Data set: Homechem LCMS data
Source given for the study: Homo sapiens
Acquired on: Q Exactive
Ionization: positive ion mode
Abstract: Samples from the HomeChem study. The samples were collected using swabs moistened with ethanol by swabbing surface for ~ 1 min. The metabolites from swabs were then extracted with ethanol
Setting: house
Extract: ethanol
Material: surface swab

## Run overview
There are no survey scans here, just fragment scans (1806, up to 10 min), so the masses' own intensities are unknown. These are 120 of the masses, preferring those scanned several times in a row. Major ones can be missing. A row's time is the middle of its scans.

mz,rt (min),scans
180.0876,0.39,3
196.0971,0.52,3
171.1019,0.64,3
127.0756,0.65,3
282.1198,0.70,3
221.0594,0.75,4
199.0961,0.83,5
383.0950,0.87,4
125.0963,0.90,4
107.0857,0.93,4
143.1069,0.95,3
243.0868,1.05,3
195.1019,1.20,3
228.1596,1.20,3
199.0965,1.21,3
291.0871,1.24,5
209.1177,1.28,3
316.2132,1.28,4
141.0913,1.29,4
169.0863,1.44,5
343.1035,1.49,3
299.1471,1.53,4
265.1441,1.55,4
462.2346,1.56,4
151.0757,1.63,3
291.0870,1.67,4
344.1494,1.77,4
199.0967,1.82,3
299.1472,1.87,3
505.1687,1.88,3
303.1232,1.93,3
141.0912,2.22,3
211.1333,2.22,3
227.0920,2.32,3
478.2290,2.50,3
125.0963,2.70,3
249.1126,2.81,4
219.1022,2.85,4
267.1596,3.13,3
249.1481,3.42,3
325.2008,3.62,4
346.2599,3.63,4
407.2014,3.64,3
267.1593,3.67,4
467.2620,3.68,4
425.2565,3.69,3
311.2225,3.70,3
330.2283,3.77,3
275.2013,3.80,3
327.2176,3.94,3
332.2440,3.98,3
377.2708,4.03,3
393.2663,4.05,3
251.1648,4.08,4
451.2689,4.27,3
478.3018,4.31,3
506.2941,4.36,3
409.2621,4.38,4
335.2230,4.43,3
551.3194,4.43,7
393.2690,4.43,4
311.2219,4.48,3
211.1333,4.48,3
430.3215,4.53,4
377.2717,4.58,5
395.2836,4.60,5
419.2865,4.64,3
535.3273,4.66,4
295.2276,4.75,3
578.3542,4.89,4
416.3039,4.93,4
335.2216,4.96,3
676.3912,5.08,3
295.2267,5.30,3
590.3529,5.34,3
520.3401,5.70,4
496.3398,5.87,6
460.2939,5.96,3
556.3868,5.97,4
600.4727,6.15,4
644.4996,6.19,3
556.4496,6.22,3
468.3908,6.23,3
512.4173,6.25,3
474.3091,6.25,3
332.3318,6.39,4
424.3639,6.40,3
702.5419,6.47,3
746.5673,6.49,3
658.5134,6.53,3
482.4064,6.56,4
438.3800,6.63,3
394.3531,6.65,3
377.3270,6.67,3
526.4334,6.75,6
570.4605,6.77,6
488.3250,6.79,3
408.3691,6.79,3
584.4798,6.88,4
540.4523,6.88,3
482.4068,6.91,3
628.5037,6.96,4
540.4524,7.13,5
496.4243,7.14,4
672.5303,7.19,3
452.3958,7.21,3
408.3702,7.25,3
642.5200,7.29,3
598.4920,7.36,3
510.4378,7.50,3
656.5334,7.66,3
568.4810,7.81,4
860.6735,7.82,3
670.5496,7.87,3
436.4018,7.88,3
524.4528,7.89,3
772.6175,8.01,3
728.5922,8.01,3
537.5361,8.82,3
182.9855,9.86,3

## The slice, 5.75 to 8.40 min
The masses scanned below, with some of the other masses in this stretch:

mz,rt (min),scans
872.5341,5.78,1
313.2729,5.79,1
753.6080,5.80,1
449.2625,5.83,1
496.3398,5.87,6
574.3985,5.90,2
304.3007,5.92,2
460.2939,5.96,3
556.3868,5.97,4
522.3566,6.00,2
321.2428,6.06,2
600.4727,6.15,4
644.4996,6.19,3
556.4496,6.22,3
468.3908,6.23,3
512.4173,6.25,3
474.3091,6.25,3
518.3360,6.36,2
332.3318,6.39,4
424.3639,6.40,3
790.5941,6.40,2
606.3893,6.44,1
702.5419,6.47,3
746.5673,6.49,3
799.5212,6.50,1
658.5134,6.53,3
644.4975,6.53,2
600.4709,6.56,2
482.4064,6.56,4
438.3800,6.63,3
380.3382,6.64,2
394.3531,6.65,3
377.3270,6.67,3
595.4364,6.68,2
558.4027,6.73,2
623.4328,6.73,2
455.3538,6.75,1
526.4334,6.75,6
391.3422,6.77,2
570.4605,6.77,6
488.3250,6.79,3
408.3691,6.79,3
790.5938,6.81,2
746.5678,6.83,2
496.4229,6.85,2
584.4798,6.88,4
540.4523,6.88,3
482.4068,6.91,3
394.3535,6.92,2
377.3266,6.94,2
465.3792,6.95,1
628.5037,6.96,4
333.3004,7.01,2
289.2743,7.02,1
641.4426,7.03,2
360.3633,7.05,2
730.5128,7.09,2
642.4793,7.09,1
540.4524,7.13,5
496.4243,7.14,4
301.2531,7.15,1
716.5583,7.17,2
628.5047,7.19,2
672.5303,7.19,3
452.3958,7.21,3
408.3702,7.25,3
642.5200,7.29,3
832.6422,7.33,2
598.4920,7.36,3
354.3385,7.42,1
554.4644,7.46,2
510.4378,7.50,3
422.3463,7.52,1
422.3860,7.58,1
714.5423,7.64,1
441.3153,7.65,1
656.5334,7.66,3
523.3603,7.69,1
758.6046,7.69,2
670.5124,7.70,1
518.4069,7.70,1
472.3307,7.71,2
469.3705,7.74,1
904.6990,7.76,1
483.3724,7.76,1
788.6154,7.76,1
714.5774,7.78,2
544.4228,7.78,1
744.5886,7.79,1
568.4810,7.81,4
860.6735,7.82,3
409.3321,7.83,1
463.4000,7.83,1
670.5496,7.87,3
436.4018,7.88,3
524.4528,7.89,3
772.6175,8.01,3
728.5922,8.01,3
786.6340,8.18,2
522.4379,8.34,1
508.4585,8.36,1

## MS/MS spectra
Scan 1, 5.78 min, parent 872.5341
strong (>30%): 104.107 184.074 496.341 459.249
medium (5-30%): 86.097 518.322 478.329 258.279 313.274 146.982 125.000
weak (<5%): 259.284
By mass alone: 104.107 C5H14NO+, 86.097 C5H12N+. Possible markers: 104.107 (choline). No formula scored well. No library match.

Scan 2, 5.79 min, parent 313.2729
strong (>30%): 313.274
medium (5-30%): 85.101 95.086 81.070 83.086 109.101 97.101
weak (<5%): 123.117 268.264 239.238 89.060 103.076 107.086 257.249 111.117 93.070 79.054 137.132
A weak lead: MG 16:0, C19H38O4, [M+H-H2O]+.
Peak assignments:
79.054 = C6H7+
81.070 = C6H9+
83.086 = C6H11+
85.101 = C6H13+
93.070 = C7H9+
95.086 = C7H11+
97.101 = C7H13+
103.076 = C5H11O2+
107.086 = C8H11+
109.101 = C8H13+
111.117 = C8H15+
123.117 = C9H15+
137.132 = C10H17+
239.238 = C16H31O+
257.249 = C16H33O2+
313.274 = C19H37O3+ (precursor)

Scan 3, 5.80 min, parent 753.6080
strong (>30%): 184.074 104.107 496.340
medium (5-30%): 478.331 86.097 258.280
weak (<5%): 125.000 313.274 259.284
By mass alone: 104.107 C5H14NO+, 86.097 C5H12N+. Possible markers: 104.107 (choline). No formula scored well. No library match.

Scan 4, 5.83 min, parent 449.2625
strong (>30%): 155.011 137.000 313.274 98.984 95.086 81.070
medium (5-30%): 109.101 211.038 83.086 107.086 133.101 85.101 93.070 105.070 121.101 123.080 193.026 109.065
By mass alone: 133.101 C10H13+, 109.101 C8H13+, 109.065 C7H9O+, 107.086 C8H11+, 105.070 C8H9+, 95.086 C7H11+, 93.070 C7H9+, 85.101 C6H13+, 83.086 C6H11+, 81.070 C6H9+. Tentative formulas, best first: C22H38N2NaO6+, score 0.14. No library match.

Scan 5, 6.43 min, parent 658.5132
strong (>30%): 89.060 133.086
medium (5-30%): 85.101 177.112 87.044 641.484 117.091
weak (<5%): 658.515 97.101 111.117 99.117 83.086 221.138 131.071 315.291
Composition C33H72NO11+; not identified further. Class: Organooxygen compounds.
Peak assignments:
85.101 = C6H13+
87.044 = C4H7O2+
89.060 = C4H9O2+
117.091 = C6H13O2+
133.086 = C6H13O3+
177.112 = C8H17O4+
641.484 = C33H69O11+
658.515 = C33H72NO11+ (precursor)

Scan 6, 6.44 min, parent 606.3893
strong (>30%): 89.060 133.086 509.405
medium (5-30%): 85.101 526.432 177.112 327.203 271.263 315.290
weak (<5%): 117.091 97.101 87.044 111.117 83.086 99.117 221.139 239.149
Ion C27H60NO11S+, likely [M+NH4]+ of C27H56O11S; structure open. Class: Organic sulfuric acids and derivatives.
Ranked candidates for C27H56O11S [M+NH4]+:
CCCCCCCCCCCCCOCCOCCOCCOCCOCCOCCOCCOS(=O)(=O)O: 0.47
none of these: 0.53
Peak assignments:
85.101 = C6H13+
89.060 = C4H9O2+
117.091 = C6H13O2+
133.086 = C6H13O3+
177.112 = C8H17O4+
271.263 = C17H35O2+
315.290 = C19H39O3+
327.203 = C14H31O8+
509.405 = C27H57O8+

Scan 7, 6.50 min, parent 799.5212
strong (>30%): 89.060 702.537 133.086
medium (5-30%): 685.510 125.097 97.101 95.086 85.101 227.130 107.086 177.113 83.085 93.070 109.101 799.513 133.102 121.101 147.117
By mass alone: 147.117 C11H15+, 133.102 C10H13+, 133.086 C6H13O3+, 109.101 C8H13+, 107.086 C8H11+, 97.101 C7H13+, 95.086 C7H11+, 93.070 C7H9+, 89.060 C4H9O2+, 85.101 C6H13+, 83.085 C6H11+. Possible markers: 133.086 (polyethylene glycol unit), 89.060 (polyethylene glycol unit). No formula scored well. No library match.

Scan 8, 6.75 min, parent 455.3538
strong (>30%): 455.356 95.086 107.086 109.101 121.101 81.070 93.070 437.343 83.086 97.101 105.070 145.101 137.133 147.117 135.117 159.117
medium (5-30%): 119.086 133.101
C30H46O3, [M+H]+: C12(C)CCC(C(C)CCC=C(C)C(=O)O)C1(C)CCC1C2=CCC2C(C)(C)C(=O)CCC12C or an isomer (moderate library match). Compound class: Lipids and lipid-like molecules / Prenol lipids.
Peak assignments:
81.070 = C6H9+
83.086 = C6H11+
93.070 = C7H9+
95.086 = C7H11+
105.070 = C8H9+
107.086 = C8H11+
109.101 = C8H13+
119.086 = C9H11+
133.101 = C10H13+
135.117 = C10H15+
137.133 = C10H17+
145.101 = C11H13+
147.117 = C11H15+
159.117 = C12H15+
437.343 = C30H45O2+
455.356 = C30H47O3+ (precursor)

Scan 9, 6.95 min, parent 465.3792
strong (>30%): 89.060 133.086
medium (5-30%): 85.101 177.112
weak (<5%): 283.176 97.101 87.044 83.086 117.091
Ion C25H53O7+, likely [M+H]+ of C25H52O7; structure open. Class: Organooxygen compounds.
Peak assignments:
85.101 = C6H13+

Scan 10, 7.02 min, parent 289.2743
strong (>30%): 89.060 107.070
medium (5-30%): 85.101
Ion C17H37O3+, likely [M+H]+ of C17H36O3; structure open.
Peak assignments:
85.101 = C6H13+
107.070 = C4H11O3+

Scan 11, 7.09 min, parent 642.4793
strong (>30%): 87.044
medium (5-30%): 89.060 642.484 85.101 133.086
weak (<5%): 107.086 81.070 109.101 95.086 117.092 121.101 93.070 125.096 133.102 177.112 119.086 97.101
Ion C32H68NO11+, likely [M+NH4]+ of C32H64O11; structure open.
Ranked candidates for C32H64O11 [M+NH4]+:
CCCCCCCCCCCCOCCOCCOCCOCCOCCOCCOCCOCCOCCOC(C)=O: 0.44
CCCCCCCCCCCCOCCOCCOCCOCCOCCOCCOCCOCCOCCC(=O)OC: 0.04
none of these: 0.52
Peak assignments:
85.101 = C6H13+
87.044 = C4H7O2+
89.060 = C4H9O2+
133.086 = C6H13O3+
642.484 = C32H68NO11+ (precursor)

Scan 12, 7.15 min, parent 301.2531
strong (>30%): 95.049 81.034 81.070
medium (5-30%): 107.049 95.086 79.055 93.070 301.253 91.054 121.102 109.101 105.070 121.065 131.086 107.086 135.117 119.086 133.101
Composition C21H33O+; not identified further.
Ranked candidates:
2-[(1E,8Z,11Z)-heptadeca-1,8,11-trienyl]furan, CCCCCC=CCC=CCCCCCC=Cc1ccco1 as [M+H]+: 0.44
1,4-Epoxy-16-hydroxyheneicos-1,3,12,14-tetraene, CCCCCC(O)C=CC=CCCCCCCCc1ccco1 as [M+H-H2O]+: 0.09
none of these: 0.47
Peak assignments:
79.055 = C6H7+
81.034 = C5H5O+
81.070 = C6H9+
91.054 = C7H7+
93.070 = C7H9+
95.049 = C6H7O+
95.086 = C7H11+
105.070 = C8H9+
107.049 = C7H7O+
107.086 = C8H11+
109.101 = C8H13+
119.086 = C9H11+
121.065 = C8H9O+
131.086 = C10H11+
133.101 = C10H13+
135.117 = C10H15+
301.253 = C21H33O+ (precursor)

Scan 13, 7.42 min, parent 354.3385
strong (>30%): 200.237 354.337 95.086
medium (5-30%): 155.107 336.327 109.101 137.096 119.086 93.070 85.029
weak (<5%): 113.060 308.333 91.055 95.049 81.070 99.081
C22H44NO2+ fits the precursor's mass; [M+H]+ of C22H43NO2. Structure not assigned.
Peak assignments:
85.029 = C4H5O2+
93.070 = C7H9+
95.086 = C7H11+
109.101 = C8H13+
113.060 = C6H9O2+
119.086 = C9H11+
137.096 = C9H13O+
155.107 = C9H15O2+
200.237 = C13H30N+
336.327 = C22H42NO+
354.337 = C22H44NO2+ (precursor)

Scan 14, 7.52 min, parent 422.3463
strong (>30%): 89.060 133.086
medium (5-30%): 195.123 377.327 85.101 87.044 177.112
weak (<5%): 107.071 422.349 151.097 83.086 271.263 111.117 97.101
Ion C22H48NO6+, likely [M+NH4]+ of C22H44O6; structure open. Class: Carboxylic acids and derivatives.
Ranked candidates for C22H44O6 [M+NH4]+:
CCCCCCCCCCCCCOCCOCCOCCOCCOC=O (in silico): 0.12
none of these: 0.88
Peak assignments:
85.101 = C6H13+
87.044 = C4H7O2+
107.071 = C4H11O3+
195.123 = C8H19O5+
377.327 = C21H45O5+
422.349 = C22H48NO6+ (precursor)

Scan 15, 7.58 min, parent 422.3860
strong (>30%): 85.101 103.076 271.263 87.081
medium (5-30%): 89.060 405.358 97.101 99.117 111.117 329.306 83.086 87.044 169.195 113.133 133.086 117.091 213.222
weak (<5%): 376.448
Ion C23H52NO5+, likely [M+NH4]+ of C23H48O5; structure open.
Ranked candidates for C23H48O5 [M+NH4]+:
CCCCCCCCCCCCOCCOCC(C)OCC(C)OCC(C)O (in silico): 0.17
none of these: 0.83
Peak assignments:
83.086 = C6H11+
85.101 = C6H13+
87.044 = C4H7O2+
87.081 = C5H11O+
97.101 = C7H13+
99.117 = C7H15+
103.076 = C5H11O2+
111.117 = C8H15+
113.133 = C8H17+
117.091 = C6H13O2+
169.195 = C12H25+
213.222 = C14H29O+
329.306 = C20H41O3+
405.358 = C23H49O5+

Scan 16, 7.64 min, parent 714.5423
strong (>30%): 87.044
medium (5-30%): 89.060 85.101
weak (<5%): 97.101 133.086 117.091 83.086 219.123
By mass alone: 89.060 C4H9O2+, 87.044 C4H7O2+, 85.101 C6H13+. Possible markers: 89.060 (polyethylene glycol unit). Tentative formulas, best first: C40H77NO7P+, score 0.35; C38H78NNaO7P+, score 0.12; C42H72N3O6+, score 0.09. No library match.

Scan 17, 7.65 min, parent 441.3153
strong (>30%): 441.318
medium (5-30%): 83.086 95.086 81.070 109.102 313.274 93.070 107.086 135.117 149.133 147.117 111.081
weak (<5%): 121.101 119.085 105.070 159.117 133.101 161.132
Tentative formulas, best first: C32H41O+, score 0.52; C24H45N2O3S+, score 0.46. Under C32H41O+: fragment formulas: 161.132 C12H17+, 159.117 C12H15+, 149.133 C11H17+, 147.117 C11H15+, 135.117 C10H15+, 133.101 C10H13+, 119.085 C9H11+, 111.081 C7H11O+, 109.102 C8H13+, 107.086 C8H11+, 105.070 C8H9+, 95.086 C7H11+, 93.070 C7H9+, 83.086 C6H11+, 81.070 C6H9+. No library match.

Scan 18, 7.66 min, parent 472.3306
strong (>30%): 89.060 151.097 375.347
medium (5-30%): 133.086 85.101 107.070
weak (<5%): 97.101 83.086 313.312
Tentatively 2-[2-(2-hexadecoxyethoxy)ethoxy]ethyl hydrogen sulfate, CCCCCCCCCCCCCCCCOCCOCCOCCOS(=O)(=O)O or a related isomer (C22H46O7S, [M+NH4]+). Class: Organic sulfuric acids and derivatives.
Peak assignments:
85.101 = C6H13+
89.060 = C4H9O2+
107.070 = C4H11O3+
133.086 = C6H13O3+
151.097 = C6H15O4+
375.347 = C22H47O4+

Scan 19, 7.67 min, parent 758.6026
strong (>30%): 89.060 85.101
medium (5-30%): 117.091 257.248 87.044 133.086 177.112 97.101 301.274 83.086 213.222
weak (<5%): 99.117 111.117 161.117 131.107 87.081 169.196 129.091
Tentatively CCCCCCCCCCCCCCCCCOCCOCCOCCOCCOCCOCCOCCOCCOCCOCCOCCO or a related isomer (C39H80O12, [M+NH4]+). Class: Organooxygen compounds.
Peak assignments:
83.086 = C6H11+
85.101 = C6H13+
87.044 = C4H7O2+
89.060 = C4H9O2+
97.101 = C7H13+
99.117 = C7H15+
111.117 = C8H15+
117.091 = C6H13O2+
131.107 = C7H15O2+
133.086 = C6H13O3+
161.117 = C8H17O3+
177.112 = C8H17O4+
213.222 = C14H29O+
257.248 = C16H33O2+
301.274 = C18H37O3+

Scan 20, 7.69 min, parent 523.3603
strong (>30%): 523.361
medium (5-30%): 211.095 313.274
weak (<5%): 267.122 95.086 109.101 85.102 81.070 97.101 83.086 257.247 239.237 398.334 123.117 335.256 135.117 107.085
Best ion formula, uncertain: C28H52NaO7+.
Peak assignments:
81.070 = C6H9+
85.102 = C6H13+
95.086 = C7H11+
97.101 = C7H13+
109.101 = C8H13+
211.095 = C9H16NaO4+
267.122 = C12H20NaO5+
313.274 = C19H37O3+
523.361 = C28H52NaO7+ (precursor)

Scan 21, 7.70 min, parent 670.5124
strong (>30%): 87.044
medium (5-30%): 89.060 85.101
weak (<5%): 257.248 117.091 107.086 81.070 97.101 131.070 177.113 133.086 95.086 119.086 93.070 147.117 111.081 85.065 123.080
Ion C34H72NO11+, likely [M+NH4]+ of C34H68O11; structure open. A better scan would help confirm this.
Ranked candidates for C34H68O11 [M+NH4]+:
CCCCCCCCCCCCCCCC(=O)OCCOCCOCCOCCOCCOCCOCCOCCOCCO: 0.36
none of these: 0.64
Peak assignments:
85.101 = C6H13+
87.044 = C4H7O2+
89.060 = C4H9O2+
117.091 = C6H13O2+
257.248 = C16H33O2+

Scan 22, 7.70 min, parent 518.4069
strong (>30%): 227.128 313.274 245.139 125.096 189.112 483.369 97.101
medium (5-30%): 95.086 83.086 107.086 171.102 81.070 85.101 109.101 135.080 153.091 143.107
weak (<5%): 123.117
Best ion formula, uncertain: C28H56NO7+.
Peak assignments:
81.070 = C6H9+
83.086 = C6H11+
85.101 = C6H13+
95.086 = C7H11+
97.101 = C7H13+
107.086 = C8H11+
109.101 = C8H13+
123.117 = C9H15+
143.107 = C8H15O2+
153.091 = C9H13O2+
171.102 = C9H15O3+
189.112 = C9H17O4+
227.128 = C12H19O4+
245.139 = C12H21O5+
313.274 = C19H37O3+
483.369 = C28H51O6+

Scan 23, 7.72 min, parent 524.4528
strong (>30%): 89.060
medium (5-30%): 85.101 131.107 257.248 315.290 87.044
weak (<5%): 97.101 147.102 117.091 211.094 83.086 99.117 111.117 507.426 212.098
Tentatively CCCCCCCCCCCCOCC(C)OCC(C)OCC(C)OCC(C)OCCOCCO or a related isomer (C28H58O7, [M+NH4]+). Class: Organooxygen compounds.
Peak assignments:
85.101 = C6H13+
87.044 = C4H7O2+
97.101 = C7H13+
131.107 = C7H15O2+
257.248 = C16H33O2+

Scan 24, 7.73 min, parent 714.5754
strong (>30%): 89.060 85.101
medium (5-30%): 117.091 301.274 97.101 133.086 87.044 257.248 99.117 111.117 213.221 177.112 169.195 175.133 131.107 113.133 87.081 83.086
Tentatively CCCCCCCCCCCCCCCCCOCCOCCOCCOCCOCCOCCOCCOCCOCCOCCO or a related isomer (C37H76O11, [M+NH4]+). Class: Organooxygen compounds.
Peak assignments:
83.086 = C6H11+
85.101 = C6H13+
87.044 = C4H7O2+
87.081 = C5H11O+
97.101 = C7H13+
99.117 = C7H15+
111.117 = C8H15+
113.133 = C8H17+
117.091 = C6H13O2+
131.107 = C7H15O2+
169.195 = C12H25+
175.133 = C9H19O3+
213.221 = C14H29O+
257.248 = C16H33O2+
301.274 = C18H37O3+

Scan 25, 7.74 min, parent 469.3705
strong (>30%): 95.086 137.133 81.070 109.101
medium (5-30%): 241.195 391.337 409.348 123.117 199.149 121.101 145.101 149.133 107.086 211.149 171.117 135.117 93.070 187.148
Composition C31H49O3+; not identified further.
Peak assignments:
81.070 = C6H9+
93.070 = C7H9+
95.086 = C7H11+
107.086 = C8H11+
109.101 = C8H13+
123.117 = C9H15+
135.117 = C10H15+
137.133 = C10H17+
145.101 = C11H13+
149.133 = C11H17+
171.117 = C13H15+
187.148 = C14H19+
199.149 = C15H19+
211.149 = C16H19+
241.195 = C18H25+
391.337 = C29H43+
409.348 = C29H45O+

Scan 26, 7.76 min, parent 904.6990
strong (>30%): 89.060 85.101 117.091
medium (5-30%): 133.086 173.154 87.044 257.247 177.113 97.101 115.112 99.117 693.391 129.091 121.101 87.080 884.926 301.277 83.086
Ion C46H98NO15+, likely [M+NH4]+ of C46H94O15; structure open.
Peak assignments:
83.086 = C6H11+
85.101 = C6H13+
87.044 = C4H7O2+
87.080 = C5H11O+
89.060 = C4H9O2+
97.101 = C7H13+
99.117 = C7H15+
115.112 = C7H15O+
117.091 = C6H13O2+
129.091 = C7H13O2+
133.086 = C6H13O3+
173.154 = C10H21O2+
177.113 = C8H17O4+
257.247 = C16H33O2+

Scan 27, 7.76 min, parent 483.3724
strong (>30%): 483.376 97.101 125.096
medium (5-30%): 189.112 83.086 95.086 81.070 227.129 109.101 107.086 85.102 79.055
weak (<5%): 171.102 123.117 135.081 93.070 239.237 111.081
By mass alone: 171.102 C9H15O3+, 123.117 C9H15+, 111.081 C7H11O+, 109.101 C8H13+, 107.086 C8H11+, 97.101 C7H13+, 95.086 C7H11+, 93.070 C7H9+, 85.102 C6H13+, 83.086 C6H11+, 81.070 C6H9+, 79.055 C6H7+. No formula scored well. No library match.

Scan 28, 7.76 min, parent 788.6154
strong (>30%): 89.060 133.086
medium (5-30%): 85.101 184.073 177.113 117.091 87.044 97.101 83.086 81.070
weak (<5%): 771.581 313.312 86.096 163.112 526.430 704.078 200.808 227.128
Tentatively CCCCCCCCCCCCCCCCOCCOCCOCCOCCOCCOCCOCCOCCOCCOCCOCCOCCO or a related isomer (C40H82O13, [M+NH4]+). Class: Organooxygen compounds.
Ranked candidates for C40H82O13 [M+NH4]+:
CCCCCCCCCCCCCCCCOCCOCCOCCOCCOCCOCCOCCOCCOCCOCCOCCOCCO: 0.38
CCCCCCCCC(CCCCCC)COCCOCCOCCOCCOCCOCCOCCOCCOCCOCCOCCOCCO: 0.05
CCCCCCCCCCCCC(CC)COCCOCCOCCOCCOCCOCCOCCOCCOCCOCCOCCOCCO: 0.04
none of these: 0.53
Peak assignments:
81.070 = C6H9+
83.086 = C6H11+
85.101 = C6H13+
87.044 = C4H7O2+
89.060 = C4H9O2+
97.101 = C7H13+
117.091 = C6H13O2+
133.086 = C6H13O3+
177.113 = C8H17O4+
313.312 = C20H41O2+
771.581 = C40H83O13+

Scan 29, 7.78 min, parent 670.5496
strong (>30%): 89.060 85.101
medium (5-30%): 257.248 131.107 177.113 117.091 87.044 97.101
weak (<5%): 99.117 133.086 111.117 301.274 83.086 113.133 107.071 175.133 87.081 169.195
Tentatively CCCCCCCCCCCCCCOCC(C)OCC(C)OCC(C)OCCOCCOCCOCCOCCOCCO or a related isomer (C35H72O10, [M+NH4]+). Class: Organooxygen compounds.
Peak assignments:
85.101 = C6H13+
87.044 = C4H7O2+
97.101 = C7H13+
99.117 = C7H15+
117.091 = C6H13O2+
131.107 = C7H15O2+
257.248 = C16H33O2+

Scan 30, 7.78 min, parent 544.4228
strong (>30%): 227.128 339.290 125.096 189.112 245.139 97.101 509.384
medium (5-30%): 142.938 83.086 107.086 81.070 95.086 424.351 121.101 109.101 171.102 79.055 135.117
Best ion formula, uncertain: C30H58NO7+.
Peak assignments:
79.055 = C6H7+
81.070 = C6H9+
83.086 = C6H11+
95.086 = C7H11+
97.101 = C7H13+
107.086 = C8H11+
109.101 = C8H13+
135.117 = C10H15+
171.102 = C9H15O3+
189.112 = C9H17O4+
227.128 = C12H19O4+
245.139 = C12H21O5+
339.290 = C21H39O3+
509.384 = C30H53O6+

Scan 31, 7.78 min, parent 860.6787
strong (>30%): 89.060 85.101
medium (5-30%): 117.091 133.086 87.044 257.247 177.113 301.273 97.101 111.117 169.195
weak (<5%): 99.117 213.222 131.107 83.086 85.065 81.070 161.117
By mass alone: 169.195 C12H25+, 133.086 C6H13O3+, 117.091 C6H13O2+, 111.117 C8H15+, 97.101 C7H13+, 89.060 C4H9O2+, 87.044 C4H7O2+, 85.101 C6H13+. Possible markers: 133.086 (polyethylene glycol unit), 89.060 (polyethylene glycol unit). No formula scored well. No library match.

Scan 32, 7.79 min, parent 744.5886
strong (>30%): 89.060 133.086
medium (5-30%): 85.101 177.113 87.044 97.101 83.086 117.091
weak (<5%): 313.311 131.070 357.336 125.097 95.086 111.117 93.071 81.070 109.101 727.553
Tentatively CCCCCCCCCCCCCCCCOCCOCCOCCOCCOCCOCCOCCOCCOCCOCCOCCO or a related isomer (C38H78O12, [M+NH4]+). Class: Organooxygen compounds.
Peak assignments:
83.086 = C6H11+
85.101 = C6H13+
87.044 = C4H7O2+
89.060 = C4H9O2+
97.101 = C7H13+
117.091 = C6H13O2+
131.070 = C6H11O3+
133.086 = C6H13O3+
177.113 = C8H17O4+
313.311 = C20H41O2+
357.336 = C22H45O3+

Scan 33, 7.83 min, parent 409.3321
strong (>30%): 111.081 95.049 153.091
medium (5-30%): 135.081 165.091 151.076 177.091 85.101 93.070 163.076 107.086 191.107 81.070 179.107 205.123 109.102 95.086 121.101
Composition C25H45O4+; not identified further.
Peak assignments:
81.070 = C6H9+
85.101 = C6H13+
93.070 = C7H9+
95.049 = C6H7O+
95.086 = C7H11+
107.086 = C8H11+
109.102 = C8H13+
111.081 = C7H11O+
151.076 = C9H11O2+
153.091 = C9H13O2+
163.076 = C10H11O2+
165.091 = C10H13O2+
177.091 = C11H13O2+
179.107 = C11H15O2+
191.107 = C12H15O2+
205.123 = C13H17O2+

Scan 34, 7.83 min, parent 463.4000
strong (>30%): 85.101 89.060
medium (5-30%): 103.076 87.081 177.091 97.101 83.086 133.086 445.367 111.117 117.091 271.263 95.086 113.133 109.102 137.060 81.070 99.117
Ion C26H55O6+, likely [M+H]+ of C26H54O6; structure open. Class: Organooxygen compounds.
Peak assignments:
81.070 = C6H9+
83.086 = C6H11+
85.101 = C6H13+
87.081 = C5H11O+
95.086 = C7H11+
97.101 = C7H13+
99.117 = C7H15+
103.076 = C5H11O2+
109.102 = C8H13+
111.117 = C8H15+
113.133 = C8H17+
117.091 = C6H13O2+
137.060 = C8H9O2+
271.263 = C17H35O2+

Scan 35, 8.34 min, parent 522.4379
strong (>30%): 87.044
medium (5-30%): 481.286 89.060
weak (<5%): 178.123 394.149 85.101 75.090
Ion C28H60NO7+, likely [M+NH4]+ of C28H56O7; structure open. Class: Carboxylic acids and derivatives.
Ranked candidates for C28H56O7 [M+NH4]+:
CCCCCCCCCCCCCCCCOCCOCCOCCOCCOCCOC(C)=O: 0.50
none of these: 0.50
Peak assignments:
87.044 = C4H7O2+

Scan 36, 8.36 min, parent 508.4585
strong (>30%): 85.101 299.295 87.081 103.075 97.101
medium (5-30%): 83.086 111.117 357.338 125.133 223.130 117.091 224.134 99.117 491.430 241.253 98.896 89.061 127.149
Ion C28H62NO6+, likely [M+NH4]+ of C28H58O6; structure open. Class: Organooxygen compounds.
Peak assignments:
83.086 = C6H11+
85.101 = C6H13+
87.081 = C5H11O+
97.101 = C7H13+
99.117 = C7H15+
103.075 = C5H11O2+
111.117 = C8H15+
117.091 = C6H13O2+
125.133 = C9H17+
127.149 = C9H19+
241.253 = C16H33O+
491.430 = C28H59O6+

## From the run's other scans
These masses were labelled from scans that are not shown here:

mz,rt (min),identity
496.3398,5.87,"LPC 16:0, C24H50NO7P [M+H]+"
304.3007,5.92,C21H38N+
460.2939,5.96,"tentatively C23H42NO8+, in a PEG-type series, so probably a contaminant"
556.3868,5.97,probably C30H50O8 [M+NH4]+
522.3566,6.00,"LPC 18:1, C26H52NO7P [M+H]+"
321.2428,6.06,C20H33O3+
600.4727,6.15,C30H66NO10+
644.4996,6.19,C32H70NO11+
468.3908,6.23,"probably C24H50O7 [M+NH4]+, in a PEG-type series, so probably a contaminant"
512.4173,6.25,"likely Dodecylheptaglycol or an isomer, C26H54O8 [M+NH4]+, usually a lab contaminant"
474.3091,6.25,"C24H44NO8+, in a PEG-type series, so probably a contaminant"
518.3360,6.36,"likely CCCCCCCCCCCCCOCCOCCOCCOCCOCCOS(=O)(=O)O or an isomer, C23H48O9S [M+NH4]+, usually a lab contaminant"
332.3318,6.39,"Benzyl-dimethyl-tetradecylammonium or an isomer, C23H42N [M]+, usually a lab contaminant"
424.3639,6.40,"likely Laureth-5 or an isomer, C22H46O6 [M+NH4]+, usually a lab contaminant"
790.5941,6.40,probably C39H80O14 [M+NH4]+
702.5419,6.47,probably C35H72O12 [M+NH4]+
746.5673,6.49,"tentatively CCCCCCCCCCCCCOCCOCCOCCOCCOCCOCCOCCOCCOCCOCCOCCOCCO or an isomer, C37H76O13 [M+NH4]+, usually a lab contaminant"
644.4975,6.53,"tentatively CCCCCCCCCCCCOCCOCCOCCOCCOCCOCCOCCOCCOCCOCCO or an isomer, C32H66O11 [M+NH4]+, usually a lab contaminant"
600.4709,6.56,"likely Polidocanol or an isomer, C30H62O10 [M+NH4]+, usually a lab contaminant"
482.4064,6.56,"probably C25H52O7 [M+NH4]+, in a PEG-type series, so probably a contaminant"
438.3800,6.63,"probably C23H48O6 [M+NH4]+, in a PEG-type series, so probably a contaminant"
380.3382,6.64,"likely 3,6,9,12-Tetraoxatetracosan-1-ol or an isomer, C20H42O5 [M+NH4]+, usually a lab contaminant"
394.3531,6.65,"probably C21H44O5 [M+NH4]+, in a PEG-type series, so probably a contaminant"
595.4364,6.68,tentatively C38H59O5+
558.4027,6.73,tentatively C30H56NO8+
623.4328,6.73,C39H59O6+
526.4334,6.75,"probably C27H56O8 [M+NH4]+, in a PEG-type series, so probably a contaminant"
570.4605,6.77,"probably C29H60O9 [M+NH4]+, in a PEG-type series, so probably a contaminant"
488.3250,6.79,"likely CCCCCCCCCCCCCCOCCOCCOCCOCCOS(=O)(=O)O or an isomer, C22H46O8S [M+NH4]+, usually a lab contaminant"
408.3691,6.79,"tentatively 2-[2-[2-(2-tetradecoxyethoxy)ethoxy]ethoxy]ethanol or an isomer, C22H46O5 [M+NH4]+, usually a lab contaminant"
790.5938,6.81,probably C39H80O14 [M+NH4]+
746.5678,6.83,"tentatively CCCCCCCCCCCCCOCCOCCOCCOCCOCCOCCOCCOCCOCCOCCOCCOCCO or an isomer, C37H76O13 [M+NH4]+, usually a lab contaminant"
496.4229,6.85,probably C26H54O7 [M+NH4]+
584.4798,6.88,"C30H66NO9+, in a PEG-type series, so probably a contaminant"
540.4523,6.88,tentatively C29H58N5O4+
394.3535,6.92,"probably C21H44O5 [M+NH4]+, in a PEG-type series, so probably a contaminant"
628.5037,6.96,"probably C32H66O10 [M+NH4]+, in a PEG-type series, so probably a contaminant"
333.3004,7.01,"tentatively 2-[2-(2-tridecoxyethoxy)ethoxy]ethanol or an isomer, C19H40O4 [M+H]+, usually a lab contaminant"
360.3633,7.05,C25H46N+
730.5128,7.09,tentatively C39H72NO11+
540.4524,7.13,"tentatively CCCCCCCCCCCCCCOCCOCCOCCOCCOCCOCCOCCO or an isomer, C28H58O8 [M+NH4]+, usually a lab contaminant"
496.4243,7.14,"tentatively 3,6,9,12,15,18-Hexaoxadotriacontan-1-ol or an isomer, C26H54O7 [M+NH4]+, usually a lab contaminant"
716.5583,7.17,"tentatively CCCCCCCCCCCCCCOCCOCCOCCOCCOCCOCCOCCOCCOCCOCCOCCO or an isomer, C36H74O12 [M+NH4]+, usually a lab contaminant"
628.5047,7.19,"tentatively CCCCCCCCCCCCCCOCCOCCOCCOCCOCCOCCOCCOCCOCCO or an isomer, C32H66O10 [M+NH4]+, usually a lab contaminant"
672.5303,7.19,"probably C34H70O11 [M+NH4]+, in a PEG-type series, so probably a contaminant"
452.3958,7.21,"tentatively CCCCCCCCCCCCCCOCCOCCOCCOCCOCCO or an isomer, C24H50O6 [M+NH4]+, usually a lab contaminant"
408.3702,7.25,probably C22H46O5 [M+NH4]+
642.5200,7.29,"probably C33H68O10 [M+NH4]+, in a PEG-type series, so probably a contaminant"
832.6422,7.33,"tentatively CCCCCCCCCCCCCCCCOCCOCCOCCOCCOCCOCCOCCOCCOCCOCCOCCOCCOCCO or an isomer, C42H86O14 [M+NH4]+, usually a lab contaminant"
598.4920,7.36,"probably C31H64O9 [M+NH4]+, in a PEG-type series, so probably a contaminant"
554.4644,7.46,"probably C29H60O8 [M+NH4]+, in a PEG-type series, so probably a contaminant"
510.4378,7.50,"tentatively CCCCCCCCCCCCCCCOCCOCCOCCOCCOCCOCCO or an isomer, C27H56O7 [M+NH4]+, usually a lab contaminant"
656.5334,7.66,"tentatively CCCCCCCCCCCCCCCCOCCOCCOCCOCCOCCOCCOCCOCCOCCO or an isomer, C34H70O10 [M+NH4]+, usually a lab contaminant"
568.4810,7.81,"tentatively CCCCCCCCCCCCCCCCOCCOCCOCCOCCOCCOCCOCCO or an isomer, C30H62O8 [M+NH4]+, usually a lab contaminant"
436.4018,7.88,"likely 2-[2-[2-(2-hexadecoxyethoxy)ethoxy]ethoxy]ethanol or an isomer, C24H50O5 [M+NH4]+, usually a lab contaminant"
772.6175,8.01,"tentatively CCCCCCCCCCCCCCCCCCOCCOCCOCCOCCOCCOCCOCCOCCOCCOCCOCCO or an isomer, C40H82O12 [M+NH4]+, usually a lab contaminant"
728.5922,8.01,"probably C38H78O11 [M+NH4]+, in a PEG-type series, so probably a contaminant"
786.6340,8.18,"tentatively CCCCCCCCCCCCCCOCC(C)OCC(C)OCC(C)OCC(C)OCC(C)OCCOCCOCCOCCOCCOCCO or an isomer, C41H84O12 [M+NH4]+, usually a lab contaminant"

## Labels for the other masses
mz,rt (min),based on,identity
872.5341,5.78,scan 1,not assigned
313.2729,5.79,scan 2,"tentatively MG 16:0, C19H38O4 [M+H-H2O]+"
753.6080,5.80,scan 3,not assigned
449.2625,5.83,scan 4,not assigned
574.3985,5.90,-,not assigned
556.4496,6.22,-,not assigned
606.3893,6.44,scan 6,"probably C27H56O11S [M+NH4]+, in a PEG-type series, so probably a contaminant"
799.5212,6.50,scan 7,not assigned
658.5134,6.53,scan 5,C33H72NO11+
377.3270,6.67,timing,"probably [M+H]+ of the molecule that gives 394.3531 (C21H44O5), in a PEG-type series, so probably a contaminant"
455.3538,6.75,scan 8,"tentatively CC(=CCCC(C)C1CCC2(C)C3=CCC4C(C)(C)C(=O)CCC4(C)C3CCC12C)C(=O)O or an isomer, C30H46O3 [M+H]+"
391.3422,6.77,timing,"probably [M+H]+ of the molecule that gives 408.3691 (C22H46O5), usually a lab contaminant"
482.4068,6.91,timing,"probably [M+NH4]+ of the molecule that gives 465.3792 (C25H52O7), in a PEG-type series, so probably a contaminant"
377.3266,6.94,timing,"probably [M+H]+ of the molecule that gives 394.3535 (C21H44O5), in a PEG-type series, so probably a contaminant"
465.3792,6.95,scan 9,"probably C25H52O7 [M+H]+, in a PEG-type series, so probably a contaminant"
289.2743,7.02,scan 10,"probably C17H36O3 [M+H]+, in a PEG-type series, so probably a contaminant"
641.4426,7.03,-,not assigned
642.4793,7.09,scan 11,probably C32H64O11 [M+NH4]+
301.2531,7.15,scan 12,C21H33O+
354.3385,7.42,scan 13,probably C22H43NO2 [M+H]+
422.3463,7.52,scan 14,probably C22H44O6 [M+NH4]+
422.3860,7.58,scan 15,"probably C23H48O5 [M+NH4]+, in a PEG-type series, so probably a contaminant"
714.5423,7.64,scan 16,not assigned
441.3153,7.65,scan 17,not assigned
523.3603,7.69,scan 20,tentatively C28H52NaO7+
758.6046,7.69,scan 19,"tentatively CCCCCCCCCCCCCCCCCOCCOCCOCCOCCOCCOCCOCCOCCOCCOCCOCCO or an isomer, C39H80O12 [M+NH4]+, usually a lab contaminant"
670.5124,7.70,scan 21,probably C34H68O11 [M+NH4]+
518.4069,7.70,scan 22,tentatively C28H56NO7+
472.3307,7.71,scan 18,"tentatively 2-[2-(2-hexadecoxyethoxy)ethoxy]ethyl hydrogen sulfate or an isomer, C22H46O7S [M+NH4]+, usually a lab contaminant"
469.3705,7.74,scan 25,C31H49O3+
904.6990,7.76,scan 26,"probably C46H94O15 [M+NH4]+, in a PEG-type series, so probably a contaminant"
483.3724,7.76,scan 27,not assigned
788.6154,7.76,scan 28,"tentatively CCCCCCCCCCCCCCCCOCCOCCOCCOCCOCCOCCOCCOCCOCCOCCOCCOCCO or an isomer, C40H82O13 [M+NH4]+, usually a lab contaminant"
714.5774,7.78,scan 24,"tentatively CCCCCCCCCCCCCCCCCOCCOCCOCCOCCOCCOCCOCCOCCOCCOCCO or an isomer, C37H76O11 [M+NH4]+, usually a lab contaminant"
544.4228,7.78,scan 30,tentatively C30H58NO7+
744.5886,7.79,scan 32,"tentatively CCCCCCCCCCCCCCCCOCCOCCOCCOCCOCCOCCOCCOCCOCCOCCOCCO or an isomer, C38H78O12 [M+NH4]+, usually a lab contaminant"
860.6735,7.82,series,"probably an ethoxylated polymer, in a series with steps of C2H4O"
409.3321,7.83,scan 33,C25H45O4+
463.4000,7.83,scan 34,probably C26H54O6 [M+H]+
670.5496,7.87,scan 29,"tentatively CCCCCCCCCCCCCCOCC(C)OCC(C)OCC(C)OCCOCCOCCOCCOCCOCCO or an isomer, C35H72O10 [M+NH4]+, usually a lab contaminant"
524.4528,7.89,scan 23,"tentatively CCCCCCCCCCCCOCC(C)OCC(C)OCC(C)OCC(C)OCCOCCO or an isomer, C28H58O7 [M+NH4]+, usually a lab contaminant"
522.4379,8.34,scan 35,probably C28H56O7 [M+NH4]+
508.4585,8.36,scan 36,"probably C28H58O6 [M+NH4]+, in a PEG-type series, so probably a contaminant"

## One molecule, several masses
- At 6.65 min, 2 masses probably come from one molecule, C21H44O5, in a PEG-type series, so probably a contaminant: 394.3531 [M+NH4]+ and 377.3270 [M+H]+.
- At 6.79 min, 2 masses probably come from one molecule, tentatively 2-[2-[2-(2-tetradecoxyethoxy)ethoxy]ethoxy]ethanol or an isomer (C22H46O5), usually a lab contaminant: 408.3691 [M+NH4]+ and 391.3422 [M+H]+.
- At 6.92 min, 2 masses probably come from one molecule, C21H44O5, in a PEG-type series, so probably a contaminant: 394.3535 [M+NH4]+ and 377.3266 [M+H]+.
- At 6.95 min, 2 masses probably come from one molecule, C25H52O7, in a PEG-type series, so probably a contaminant: 465.3792 [M+H]+ and 482.4068 [M+NH4]+.